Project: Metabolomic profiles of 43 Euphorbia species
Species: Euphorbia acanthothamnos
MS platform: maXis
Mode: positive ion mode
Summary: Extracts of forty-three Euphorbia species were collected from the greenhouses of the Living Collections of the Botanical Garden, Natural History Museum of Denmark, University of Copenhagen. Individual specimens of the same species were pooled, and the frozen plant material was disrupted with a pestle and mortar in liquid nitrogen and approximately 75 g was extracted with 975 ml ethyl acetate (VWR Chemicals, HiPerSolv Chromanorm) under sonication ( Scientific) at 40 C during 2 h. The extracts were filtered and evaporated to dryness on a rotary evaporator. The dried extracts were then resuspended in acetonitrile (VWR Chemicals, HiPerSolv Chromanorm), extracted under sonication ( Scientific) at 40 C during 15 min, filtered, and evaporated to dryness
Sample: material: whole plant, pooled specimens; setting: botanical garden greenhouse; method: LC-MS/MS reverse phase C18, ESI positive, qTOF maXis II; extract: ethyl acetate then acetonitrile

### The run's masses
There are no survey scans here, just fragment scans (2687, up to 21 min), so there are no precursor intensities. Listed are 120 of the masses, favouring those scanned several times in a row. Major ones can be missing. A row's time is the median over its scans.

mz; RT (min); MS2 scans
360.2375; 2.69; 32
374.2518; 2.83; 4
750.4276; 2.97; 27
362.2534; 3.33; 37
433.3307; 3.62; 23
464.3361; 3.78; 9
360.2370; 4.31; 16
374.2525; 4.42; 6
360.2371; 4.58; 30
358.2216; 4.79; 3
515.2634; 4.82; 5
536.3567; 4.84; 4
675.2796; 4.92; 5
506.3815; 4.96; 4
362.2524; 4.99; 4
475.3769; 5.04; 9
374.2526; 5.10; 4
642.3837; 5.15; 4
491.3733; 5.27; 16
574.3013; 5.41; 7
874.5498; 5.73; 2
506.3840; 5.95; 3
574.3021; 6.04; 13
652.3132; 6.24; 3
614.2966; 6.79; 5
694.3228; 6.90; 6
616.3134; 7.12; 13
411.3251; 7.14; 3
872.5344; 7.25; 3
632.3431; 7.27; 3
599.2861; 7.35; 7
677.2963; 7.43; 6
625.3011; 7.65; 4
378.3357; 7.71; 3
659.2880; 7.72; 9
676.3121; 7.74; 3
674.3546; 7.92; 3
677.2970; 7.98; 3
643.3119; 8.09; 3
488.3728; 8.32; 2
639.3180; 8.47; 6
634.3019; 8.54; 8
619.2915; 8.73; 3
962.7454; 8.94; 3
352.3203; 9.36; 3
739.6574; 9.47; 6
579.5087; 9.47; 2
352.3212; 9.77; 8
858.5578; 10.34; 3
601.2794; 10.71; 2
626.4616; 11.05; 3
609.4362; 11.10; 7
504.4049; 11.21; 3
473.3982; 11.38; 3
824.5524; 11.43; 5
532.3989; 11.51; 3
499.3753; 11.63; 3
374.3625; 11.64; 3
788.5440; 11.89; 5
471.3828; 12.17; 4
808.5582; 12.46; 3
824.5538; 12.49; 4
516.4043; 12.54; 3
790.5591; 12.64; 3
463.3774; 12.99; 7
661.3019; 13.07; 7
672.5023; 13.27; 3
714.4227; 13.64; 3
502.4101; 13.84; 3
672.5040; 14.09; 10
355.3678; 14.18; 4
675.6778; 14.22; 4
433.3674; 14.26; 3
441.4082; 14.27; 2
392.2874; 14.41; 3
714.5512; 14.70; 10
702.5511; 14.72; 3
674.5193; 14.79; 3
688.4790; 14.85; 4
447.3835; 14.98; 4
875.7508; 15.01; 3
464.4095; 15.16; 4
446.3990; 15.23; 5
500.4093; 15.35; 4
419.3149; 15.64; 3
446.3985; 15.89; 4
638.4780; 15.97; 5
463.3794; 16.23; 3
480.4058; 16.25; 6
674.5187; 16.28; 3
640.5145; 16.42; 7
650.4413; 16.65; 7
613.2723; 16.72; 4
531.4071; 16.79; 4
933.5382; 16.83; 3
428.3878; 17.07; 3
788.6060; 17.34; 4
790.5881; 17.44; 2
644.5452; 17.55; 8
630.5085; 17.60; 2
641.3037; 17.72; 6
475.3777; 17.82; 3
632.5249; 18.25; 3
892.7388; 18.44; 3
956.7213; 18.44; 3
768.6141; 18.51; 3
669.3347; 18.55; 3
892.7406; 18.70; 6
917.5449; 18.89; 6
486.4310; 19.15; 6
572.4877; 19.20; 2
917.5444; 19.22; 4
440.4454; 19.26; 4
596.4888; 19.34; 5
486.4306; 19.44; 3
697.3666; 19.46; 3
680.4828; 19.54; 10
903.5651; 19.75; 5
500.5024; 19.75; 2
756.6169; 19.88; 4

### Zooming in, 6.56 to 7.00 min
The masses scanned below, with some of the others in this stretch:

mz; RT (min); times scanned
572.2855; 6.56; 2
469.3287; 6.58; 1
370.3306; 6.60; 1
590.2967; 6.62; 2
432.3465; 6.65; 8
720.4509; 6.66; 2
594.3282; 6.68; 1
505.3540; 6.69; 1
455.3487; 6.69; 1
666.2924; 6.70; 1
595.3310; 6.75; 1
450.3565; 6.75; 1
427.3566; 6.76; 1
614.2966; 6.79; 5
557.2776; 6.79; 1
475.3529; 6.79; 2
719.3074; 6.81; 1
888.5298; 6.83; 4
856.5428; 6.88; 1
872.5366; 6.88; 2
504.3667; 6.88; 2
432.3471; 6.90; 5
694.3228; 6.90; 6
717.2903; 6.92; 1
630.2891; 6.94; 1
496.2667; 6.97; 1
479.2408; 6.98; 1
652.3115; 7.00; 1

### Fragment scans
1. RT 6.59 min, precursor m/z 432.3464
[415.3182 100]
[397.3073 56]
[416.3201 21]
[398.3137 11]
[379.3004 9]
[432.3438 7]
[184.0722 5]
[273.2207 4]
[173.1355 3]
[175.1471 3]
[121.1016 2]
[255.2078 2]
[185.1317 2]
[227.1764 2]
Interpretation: C27H46NO3+; most likely C27H42O3 as [M+NH4]+. No structure assigned. Estimated probability 0.96. Class: Steroids and steroid derivatives.
Fragment ions: m/z 432.3438 precursor; m/z 415.3182 C27H43O3+ (loss of NH3); m/z 397.3073 C27H41O2+ (loss of H2O + NH3)

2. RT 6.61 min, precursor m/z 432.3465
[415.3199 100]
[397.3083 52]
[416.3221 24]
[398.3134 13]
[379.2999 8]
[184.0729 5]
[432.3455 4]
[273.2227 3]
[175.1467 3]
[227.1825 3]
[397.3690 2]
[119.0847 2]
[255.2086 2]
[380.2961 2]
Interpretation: C27H46NO3+; most likely C27H42O3 as [M+NH4]+. No structure assigned. Estimated probability 0.97. Class: Steroids and steroid derivatives.
Fragment ions: m/z 432.3455 precursor; m/z 415.3199 C27H43O3+ (loss of NH3); m/z 397.3083 C27H41O2+ (loss of H2O + NH3)

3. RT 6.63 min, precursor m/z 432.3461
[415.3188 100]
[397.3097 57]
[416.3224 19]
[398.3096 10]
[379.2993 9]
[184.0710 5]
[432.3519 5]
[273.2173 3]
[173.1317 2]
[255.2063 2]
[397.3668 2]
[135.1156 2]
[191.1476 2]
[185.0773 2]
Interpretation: Ion formula probably C27H46NO3+. This ion alone may not settle the call. Estimated probability 0.88.
Fragment ions: m/z 415.3188 C27H43O3+ (loss of NH3)

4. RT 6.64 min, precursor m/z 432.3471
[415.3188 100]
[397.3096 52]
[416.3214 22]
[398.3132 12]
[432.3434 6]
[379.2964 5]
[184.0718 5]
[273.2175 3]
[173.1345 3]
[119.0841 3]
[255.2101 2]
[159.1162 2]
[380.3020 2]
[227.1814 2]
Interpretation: Ion formula probably C27H46NO3+. This ion alone may not settle the call. Estimated probability 0.76.
Fragment ions: m/z 432.3434 precursor; m/z 415.3188 C27H43O3+ (loss of NH3); m/z 379.2964 C27H39O+ (loss of 2 H2O + NH3)

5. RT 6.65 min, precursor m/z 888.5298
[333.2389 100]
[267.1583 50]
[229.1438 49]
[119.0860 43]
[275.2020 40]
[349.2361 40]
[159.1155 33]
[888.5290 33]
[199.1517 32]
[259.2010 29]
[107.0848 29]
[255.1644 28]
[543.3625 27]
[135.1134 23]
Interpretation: Low-mass fragments fit 159.1155 C12H15+, 107.0848 C8H11+. No confident formula. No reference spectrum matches.

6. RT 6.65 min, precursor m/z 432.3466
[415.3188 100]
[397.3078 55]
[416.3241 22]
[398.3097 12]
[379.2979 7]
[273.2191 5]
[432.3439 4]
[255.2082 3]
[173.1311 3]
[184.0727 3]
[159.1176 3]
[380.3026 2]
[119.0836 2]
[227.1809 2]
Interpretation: The ion is C27H46NO3+. Estimated probability 1.00. Class: Steroids and steroid derivatives.
Fragment ions: m/z 432.3439 precursor; m/z 415.3188 C27H43O3+ (loss of NH3); m/z 397.3078 C27H41O2+ (loss of H2O + NH3); m/z 379.2979 C27H39O+ (loss of 2 H2O + NH3); m/z 273.2191 C19H29O+ (loss of C8H17NO2)

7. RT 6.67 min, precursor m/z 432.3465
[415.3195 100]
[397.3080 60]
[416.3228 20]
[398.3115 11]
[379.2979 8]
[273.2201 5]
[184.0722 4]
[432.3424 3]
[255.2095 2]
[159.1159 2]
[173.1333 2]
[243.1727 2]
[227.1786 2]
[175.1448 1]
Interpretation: The ion is C27H46NO3+. Estimated probability 1.00. Class: Steroids and steroid derivatives.
Fragment ions: m/z 432.3424 precursor; m/z 415.3195 C27H43O3+ (loss of NH3); m/z 397.3080 C27H41O2+ (loss of H2O + NH3); m/z 379.2979 C27H39O+ (loss of 2 H2O + NH3); m/z 273.2201 C19H29O+ (loss of C8H17NO2)

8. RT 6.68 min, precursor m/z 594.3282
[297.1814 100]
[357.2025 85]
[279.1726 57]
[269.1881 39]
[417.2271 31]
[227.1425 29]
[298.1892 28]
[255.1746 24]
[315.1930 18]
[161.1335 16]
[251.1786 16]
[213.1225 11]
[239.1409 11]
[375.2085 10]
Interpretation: No confident formula. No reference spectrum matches.

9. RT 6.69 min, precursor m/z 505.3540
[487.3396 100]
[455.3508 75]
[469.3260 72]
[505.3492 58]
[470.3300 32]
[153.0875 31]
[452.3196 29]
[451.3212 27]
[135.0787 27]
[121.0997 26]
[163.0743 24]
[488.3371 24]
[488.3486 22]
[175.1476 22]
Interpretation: Neutral losses: H2O to 487.3396, 3 H2O to 451.3212. No confident formula. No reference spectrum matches.

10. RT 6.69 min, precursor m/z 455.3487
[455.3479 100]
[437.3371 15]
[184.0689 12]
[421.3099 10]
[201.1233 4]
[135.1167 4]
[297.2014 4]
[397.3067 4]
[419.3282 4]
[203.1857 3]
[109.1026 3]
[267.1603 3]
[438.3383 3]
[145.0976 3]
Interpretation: Ion formula probably C30H47O3+. This scan alone may not settle the call.

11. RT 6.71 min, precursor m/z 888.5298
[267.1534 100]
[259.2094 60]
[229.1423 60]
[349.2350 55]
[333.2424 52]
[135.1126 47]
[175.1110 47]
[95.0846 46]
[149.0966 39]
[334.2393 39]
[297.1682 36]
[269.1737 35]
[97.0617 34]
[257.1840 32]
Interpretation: Low-mass fragments fit 95.0846 C7H11+. No confident formula. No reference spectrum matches.

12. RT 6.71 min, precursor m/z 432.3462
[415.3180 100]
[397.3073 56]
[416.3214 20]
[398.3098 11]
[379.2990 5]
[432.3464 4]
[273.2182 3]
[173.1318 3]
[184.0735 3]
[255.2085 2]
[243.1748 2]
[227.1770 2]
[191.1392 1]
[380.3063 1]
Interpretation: C27H46NO3+; most likely C27H42O3 as [M+NH4]+. No structure assigned. Estimated probability 0.97. Class: Steroids and steroid derivatives.
Fragment ions: m/z 432.3464 precursor; m/z 415.3180 C27H43O3+ (loss of NH3); m/z 397.3073 C27H41O2+ (loss of H2O + NH3)

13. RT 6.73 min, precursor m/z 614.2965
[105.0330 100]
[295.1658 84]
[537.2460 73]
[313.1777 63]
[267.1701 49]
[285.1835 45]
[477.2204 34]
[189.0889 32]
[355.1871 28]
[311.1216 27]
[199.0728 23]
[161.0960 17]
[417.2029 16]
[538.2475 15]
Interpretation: C33H44NO10+; most likely C33H40O10 as [M+NH4]+. No structure assigned. Estimated probability 0.84.
Fragment ions: m/z 537.2460 C31H37O8+ (loss of C2H7NO2); m/z 417.2029 C27H29O4+ (loss of C6H15NO6); m/z 355.1871 C22H27O4+; m/z 313.1777 C20H25O3+; m/z 285.1835 C19H25O2+; m/z 189.0889 C12H13O2+; m/z 161.0960 C11H13O+; m/z 105.0330 C7H5O+

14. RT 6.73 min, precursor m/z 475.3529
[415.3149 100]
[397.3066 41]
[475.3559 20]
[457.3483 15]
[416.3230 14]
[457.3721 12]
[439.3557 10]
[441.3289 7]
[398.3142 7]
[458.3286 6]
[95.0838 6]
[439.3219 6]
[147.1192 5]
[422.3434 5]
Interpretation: Ion formula probably C28H47N2O4+. Some main peaks are unassigned, so the spectrum may be mixed.

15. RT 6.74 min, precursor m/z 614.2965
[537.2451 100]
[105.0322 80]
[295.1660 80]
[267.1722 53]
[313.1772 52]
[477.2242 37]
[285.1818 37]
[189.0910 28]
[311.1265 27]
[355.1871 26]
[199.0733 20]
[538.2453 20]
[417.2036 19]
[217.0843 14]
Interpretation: Ion formula probably C33H44NO10+. This spectrum alone may not be enough to confirm it. Estimated probability 0.55.
Fragment ions: m/z 537.2451 C31H37O8+ (loss of C2H7NO2); m/z 477.2242 C29H33O6+ (loss of C4H11NO4); m/z 417.2036 C27H29O4+ (loss of C6H15NO6); m/z 355.1871 C22H27O4+; m/z 313.1772 C20H25O3+; m/z 311.1265 C19H19O4+; m/z 295.1660 C20H23O2+; m/z 285.1818 C19H25O2+; m/z 267.1722 C19H23O+; m/z 217.0843 C13H13O3+; m/z 199.0733 C13H11O2+; m/z 105.0322 C7H5O+

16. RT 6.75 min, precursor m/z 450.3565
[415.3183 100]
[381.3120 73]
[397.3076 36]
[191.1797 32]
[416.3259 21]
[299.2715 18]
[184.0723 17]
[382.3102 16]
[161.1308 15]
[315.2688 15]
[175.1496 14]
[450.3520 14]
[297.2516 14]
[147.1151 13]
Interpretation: Ion formula probably C27H48NO4+. Estimated probability 0.81.
Structure candidates for C27H44O4 [M+NH4]+, most likely first: 1-alpha-25,26-dihydroxy-vitamin D3, C=C1C(=CC=C2CCCC3(C)C2CCC3C(C)CCCC(C)(O)CO)CC(O)CC1O: 0.15; C=C1CCC(O)CC1=CC=C1CCCC2(C)C1CCC2C(C)CCC(O)C(C)(O)CO: 0.04; CC1(C)C(O)CCC2(C)C1CCC1(C)C2CCC2C1(C)CCC2(O)C1(C)CCC(=O)O1: 0.04; something else: 0.77
Fragment ions: m/z 450.3520 precursor; m/z 416.3259 C27H44O3+•; m/z 415.3183 C27H43O3+ (loss of H2O + NH3); m/z 397.3076 C27H41O2+ (loss of 2 H2O + NH3); m/z 299.2715 C22H35+ (loss of C5H13NO4); m/z 147.1151 C11H15+

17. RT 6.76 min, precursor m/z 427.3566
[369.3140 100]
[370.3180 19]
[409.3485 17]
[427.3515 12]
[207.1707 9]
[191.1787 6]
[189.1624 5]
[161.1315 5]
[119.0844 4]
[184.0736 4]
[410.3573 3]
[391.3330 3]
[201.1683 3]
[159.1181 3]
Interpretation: The ion is C29H47O2+. Estimated probability 0.97.
Fragment ions: m/z 427.3515 precursor; m/z 369.3140 C26H41O+ (loss of C3H6O); m/z 191.1787 C14H23+; m/z 189.1624 C14H21+; m/z 119.0844 C9H11+

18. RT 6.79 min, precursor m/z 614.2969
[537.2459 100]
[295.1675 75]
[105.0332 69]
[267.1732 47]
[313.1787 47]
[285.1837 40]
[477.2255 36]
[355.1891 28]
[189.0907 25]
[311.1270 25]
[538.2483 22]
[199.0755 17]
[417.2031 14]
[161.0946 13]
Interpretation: C33H44NO10+; most likely C33H40O10 as [M+NH4]+. No structure assigned. Estimated probability 0.84.
Fragment ions: m/z 537.2459 C31H37O8+ (loss of C2H7NO2); m/z 477.2255 C29H33O6+ (loss of C4H11NO4); m/z 417.2031 C27H29O4+ (loss of C6H15NO6); m/z 355.1891 C22H27O4+; m/z 313.1787 C20H25O3+; m/z 311.1270 C19H19O4+; m/z 295.1675 C20H23O2+; m/z 285.1837 C19H25O2+; m/z 267.1732 C19H23O+; m/z 189.0907 C12H13O2+; m/z 161.0946 C11H13O+; m/z 105.0332 C7H5O+

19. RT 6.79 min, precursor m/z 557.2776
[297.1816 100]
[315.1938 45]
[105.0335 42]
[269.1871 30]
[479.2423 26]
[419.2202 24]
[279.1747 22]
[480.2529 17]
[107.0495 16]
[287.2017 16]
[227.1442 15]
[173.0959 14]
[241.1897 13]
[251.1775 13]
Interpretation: Ion formula probably C28H45O9S+. Estimated probability 0.74.
Fragment ions: m/z 480.2529 C26H40O6S+•; m/z 479.2423 C26H39O6S+ (loss of C2H6O3); m/z 419.2202 C27H31O4+; m/z 315.1938 C20H27O3+; m/z 297.1816 C20H25O2+; m/z 287.2017 C16H31O2S+; m/z 279.1747 C17H27OS+; m/z 269.1871 C19H25O+; m/z 251.1775 C19H23+; m/z 227.1442 C13H23OS+; m/z 173.0959 C12H13O+; m/z 105.0335 C7H5O+

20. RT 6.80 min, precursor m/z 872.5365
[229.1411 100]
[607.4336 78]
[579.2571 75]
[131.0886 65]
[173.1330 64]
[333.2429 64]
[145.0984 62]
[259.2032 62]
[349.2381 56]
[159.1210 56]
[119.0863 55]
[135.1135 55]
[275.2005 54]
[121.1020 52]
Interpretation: No confident formula. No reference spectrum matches.

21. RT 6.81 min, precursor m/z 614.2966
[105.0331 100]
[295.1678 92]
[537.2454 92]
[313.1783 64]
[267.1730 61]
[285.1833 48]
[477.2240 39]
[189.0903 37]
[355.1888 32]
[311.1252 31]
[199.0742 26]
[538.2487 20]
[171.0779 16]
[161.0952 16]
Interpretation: C33H44NO10+; most likely C33H40O10 as [M+NH4]+. No structure assigned. Estimated probability 0.84.
Fragment ions: m/z 537.2454 C31H37O8+ (loss of C2H7NO2); m/z 477.2240 C29H33O6+ (loss of C4H11NO4); m/z 355.1888 C22H27O4+; m/z 313.1783 C20H25O3+; m/z 311.1252 C19H19O4+; m/z 295.1678 C20H23O2+; m/z 285.1833 C19H25O2+; m/z 267.1730 C19H23O+; m/z 199.0742 C13H11O2+; m/z 189.0903 C12H13O2+; m/z 161.0952 C11H13O+; m/z 105.0331 C7H5O+

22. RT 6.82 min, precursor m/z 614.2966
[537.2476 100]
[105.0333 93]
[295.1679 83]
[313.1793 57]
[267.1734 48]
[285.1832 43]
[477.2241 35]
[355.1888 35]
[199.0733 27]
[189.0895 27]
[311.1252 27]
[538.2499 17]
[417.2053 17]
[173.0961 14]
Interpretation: The ion is C33H44NO10+. Estimated probability 0.92.
Fragment ions: m/z 477.2241 C29H33O6+ (loss of C4H11NO4); m/z 355.1888 C22H27O4+; m/z 313.1793 C23H23N+•; m/z 311.1252 C19H19O4+; m/z 295.1679 C20H23O2+; m/z 285.1832 C19H25O2+; m/z 267.1734 C19H23O+; m/z 199.0733 C13H11O2+; m/z 189.0895 C12H13O2+; m/z 105.0333 C7H5O+

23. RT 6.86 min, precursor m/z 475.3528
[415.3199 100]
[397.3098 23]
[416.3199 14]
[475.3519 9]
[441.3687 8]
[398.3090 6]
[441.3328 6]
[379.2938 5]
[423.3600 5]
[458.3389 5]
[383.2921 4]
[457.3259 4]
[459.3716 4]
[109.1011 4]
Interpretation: Ion formula probably C28H47N2O4+. Estimated probability 0.78. Class: Steroids and steroid derivatives.
Fragment ions: m/z 475.3519 precursor; m/z 415.3199 C27H43O3+ (loss of CH4N2O); m/z 383.2921 C26H39O2+ (loss of C2H8N2O2); m/z 379.2938 C22H39N2O3+ (loss of C6H8O); m/z 109.1011 C8H13+

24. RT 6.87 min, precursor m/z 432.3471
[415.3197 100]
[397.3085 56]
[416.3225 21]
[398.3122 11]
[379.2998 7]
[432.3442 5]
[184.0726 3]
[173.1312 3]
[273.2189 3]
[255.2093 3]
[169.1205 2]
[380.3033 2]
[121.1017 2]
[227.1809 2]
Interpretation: The ion is C27H46NO3+. Estimated probability 1.00. Class: Steroids and steroid derivatives.
Fragment ions: m/z 432.3442 precursor; m/z 415.3197 C27H43O3+ (loss of NH3); m/z 397.3085 C27H41O2+ (loss of H2O + NH3)

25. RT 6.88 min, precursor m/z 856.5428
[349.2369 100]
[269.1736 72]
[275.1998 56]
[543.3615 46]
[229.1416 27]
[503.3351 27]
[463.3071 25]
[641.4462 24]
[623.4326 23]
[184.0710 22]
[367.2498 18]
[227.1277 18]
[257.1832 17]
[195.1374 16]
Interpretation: No confident formula. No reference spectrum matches.

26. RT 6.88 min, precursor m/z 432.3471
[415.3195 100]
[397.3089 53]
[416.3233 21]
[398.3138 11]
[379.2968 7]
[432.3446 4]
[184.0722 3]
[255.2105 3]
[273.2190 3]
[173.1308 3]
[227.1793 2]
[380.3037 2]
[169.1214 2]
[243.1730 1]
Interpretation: The ion is C27H46NO3+. Estimated probability 1.00. Class: Steroids and steroid derivatives.
Fragment ions: m/z 432.3446 precursor; m/z 415.3195 C27H43O3+ (loss of NH3); m/z 397.3089 C27H41O2+ (loss of H2O + NH3); m/z 379.2968 C27H39O+ (loss of 2 H2O + NH3)

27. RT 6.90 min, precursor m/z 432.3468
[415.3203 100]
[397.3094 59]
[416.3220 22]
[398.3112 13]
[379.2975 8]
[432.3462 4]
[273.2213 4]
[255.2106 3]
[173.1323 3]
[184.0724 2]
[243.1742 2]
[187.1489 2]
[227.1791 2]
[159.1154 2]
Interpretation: The ion is C27H46NO3+. This ion alone may not settle the call.

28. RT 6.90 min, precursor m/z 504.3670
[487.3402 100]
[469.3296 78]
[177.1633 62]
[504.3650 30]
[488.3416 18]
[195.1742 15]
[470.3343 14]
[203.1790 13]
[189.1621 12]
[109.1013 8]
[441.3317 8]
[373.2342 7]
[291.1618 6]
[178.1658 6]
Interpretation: The ion is C30H50NO5+. Estimated probability 0.99.
Fragment ions: m/z 504.3650 precursor; m/z 487.3402 C30H47O5+ (loss of NH3); m/z 469.3296 C30H45O4+ (loss of H2O + NH3); m/z 441.3317 C29H45O3+ (loss of CH5NO2); m/z 373.2342 C23H33O4+ (loss of C7H17NO); m/z 203.1790 C15H23+; m/z 189.1621 C14H21+; m/z 177.1633 C13H21+; m/z 109.1013 C8H13+

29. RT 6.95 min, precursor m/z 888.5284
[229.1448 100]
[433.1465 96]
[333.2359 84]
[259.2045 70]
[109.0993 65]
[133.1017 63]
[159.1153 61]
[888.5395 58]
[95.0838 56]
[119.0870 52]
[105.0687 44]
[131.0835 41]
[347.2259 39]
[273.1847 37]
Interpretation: Ion formula probably C45H78NO16+.

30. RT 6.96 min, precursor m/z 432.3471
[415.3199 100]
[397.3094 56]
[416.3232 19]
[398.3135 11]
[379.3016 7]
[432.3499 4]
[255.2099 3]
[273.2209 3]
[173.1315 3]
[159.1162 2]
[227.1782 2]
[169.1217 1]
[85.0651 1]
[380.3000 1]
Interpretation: C27H46NO3+; most likely C27H42O3 as [M+NH4]+. No structure assigned. Estimated probability 0.97. Class: Steroids and steroid derivatives.
Fragment ions: m/z 415.3199 C27H43O3+ (loss of NH3)

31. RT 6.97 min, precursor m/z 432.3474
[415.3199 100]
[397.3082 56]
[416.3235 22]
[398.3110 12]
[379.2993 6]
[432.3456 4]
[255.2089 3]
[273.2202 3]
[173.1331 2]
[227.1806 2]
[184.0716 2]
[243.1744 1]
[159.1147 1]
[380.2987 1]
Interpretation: C27H46NO3+; most likely C27H42O3 as [M+NH4]+. No structure assigned. Estimated probability 0.97. Class: Steroids and steroid derivatives.
Fragment ions: m/z 432.3456 precursor; m/z 415.3199 C27H43O3+ (loss of NH3); m/z 397.3082 C27H41O2+ (loss of H2O + NH3)

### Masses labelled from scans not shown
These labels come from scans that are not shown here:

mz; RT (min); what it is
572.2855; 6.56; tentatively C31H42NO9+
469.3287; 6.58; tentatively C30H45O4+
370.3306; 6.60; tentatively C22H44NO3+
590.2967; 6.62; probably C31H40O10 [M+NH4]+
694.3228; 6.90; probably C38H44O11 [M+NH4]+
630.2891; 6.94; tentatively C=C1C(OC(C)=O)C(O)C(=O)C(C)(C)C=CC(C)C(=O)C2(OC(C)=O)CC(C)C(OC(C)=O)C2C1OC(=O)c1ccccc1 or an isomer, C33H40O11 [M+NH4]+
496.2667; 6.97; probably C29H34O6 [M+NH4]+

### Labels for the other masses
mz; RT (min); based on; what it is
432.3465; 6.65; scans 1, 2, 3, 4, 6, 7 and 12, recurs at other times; probably C27H42O3 [M+NH4]+ (perhaps background, or a peak's tail)
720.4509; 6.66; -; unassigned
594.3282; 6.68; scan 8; unassigned
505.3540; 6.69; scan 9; unassigned
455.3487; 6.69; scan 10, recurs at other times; tentatively C30H47O3+ (perhaps background, or a peak's tail)
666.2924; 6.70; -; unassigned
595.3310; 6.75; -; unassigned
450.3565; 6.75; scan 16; tentatively C27H48NO4+
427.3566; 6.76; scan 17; C29H47O2+
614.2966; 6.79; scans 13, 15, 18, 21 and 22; probably C33H40O10 [M+NH4]+
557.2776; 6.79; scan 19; tentatively C28H45O9S+
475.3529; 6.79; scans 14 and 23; tentatively C28H47N2O4+ (the spectrum may be mixed)
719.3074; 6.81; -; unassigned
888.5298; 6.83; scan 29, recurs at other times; tentatively C45H78NO16+ (perhaps background, or a peak's tail)
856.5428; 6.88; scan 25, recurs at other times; unassigned (perhaps background, or a peak's tail)
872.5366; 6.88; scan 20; unassigned
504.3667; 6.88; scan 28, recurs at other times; C30H50NO5+ (perhaps background, or a peak's tail)
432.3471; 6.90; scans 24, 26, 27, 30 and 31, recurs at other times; probably C27H42O3 [M+NH4]+ (perhaps background, or a peak's tail)
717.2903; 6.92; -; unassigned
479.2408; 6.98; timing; probably [M+H]+ of the molecule that gives 496.2667 (C29H34O6)
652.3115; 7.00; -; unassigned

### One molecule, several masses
- At 6.97 min, 2 masses probably come from one molecule, C29H34O6: 496.2667 [M+NH4]+ and 479.2408 [M+H]+.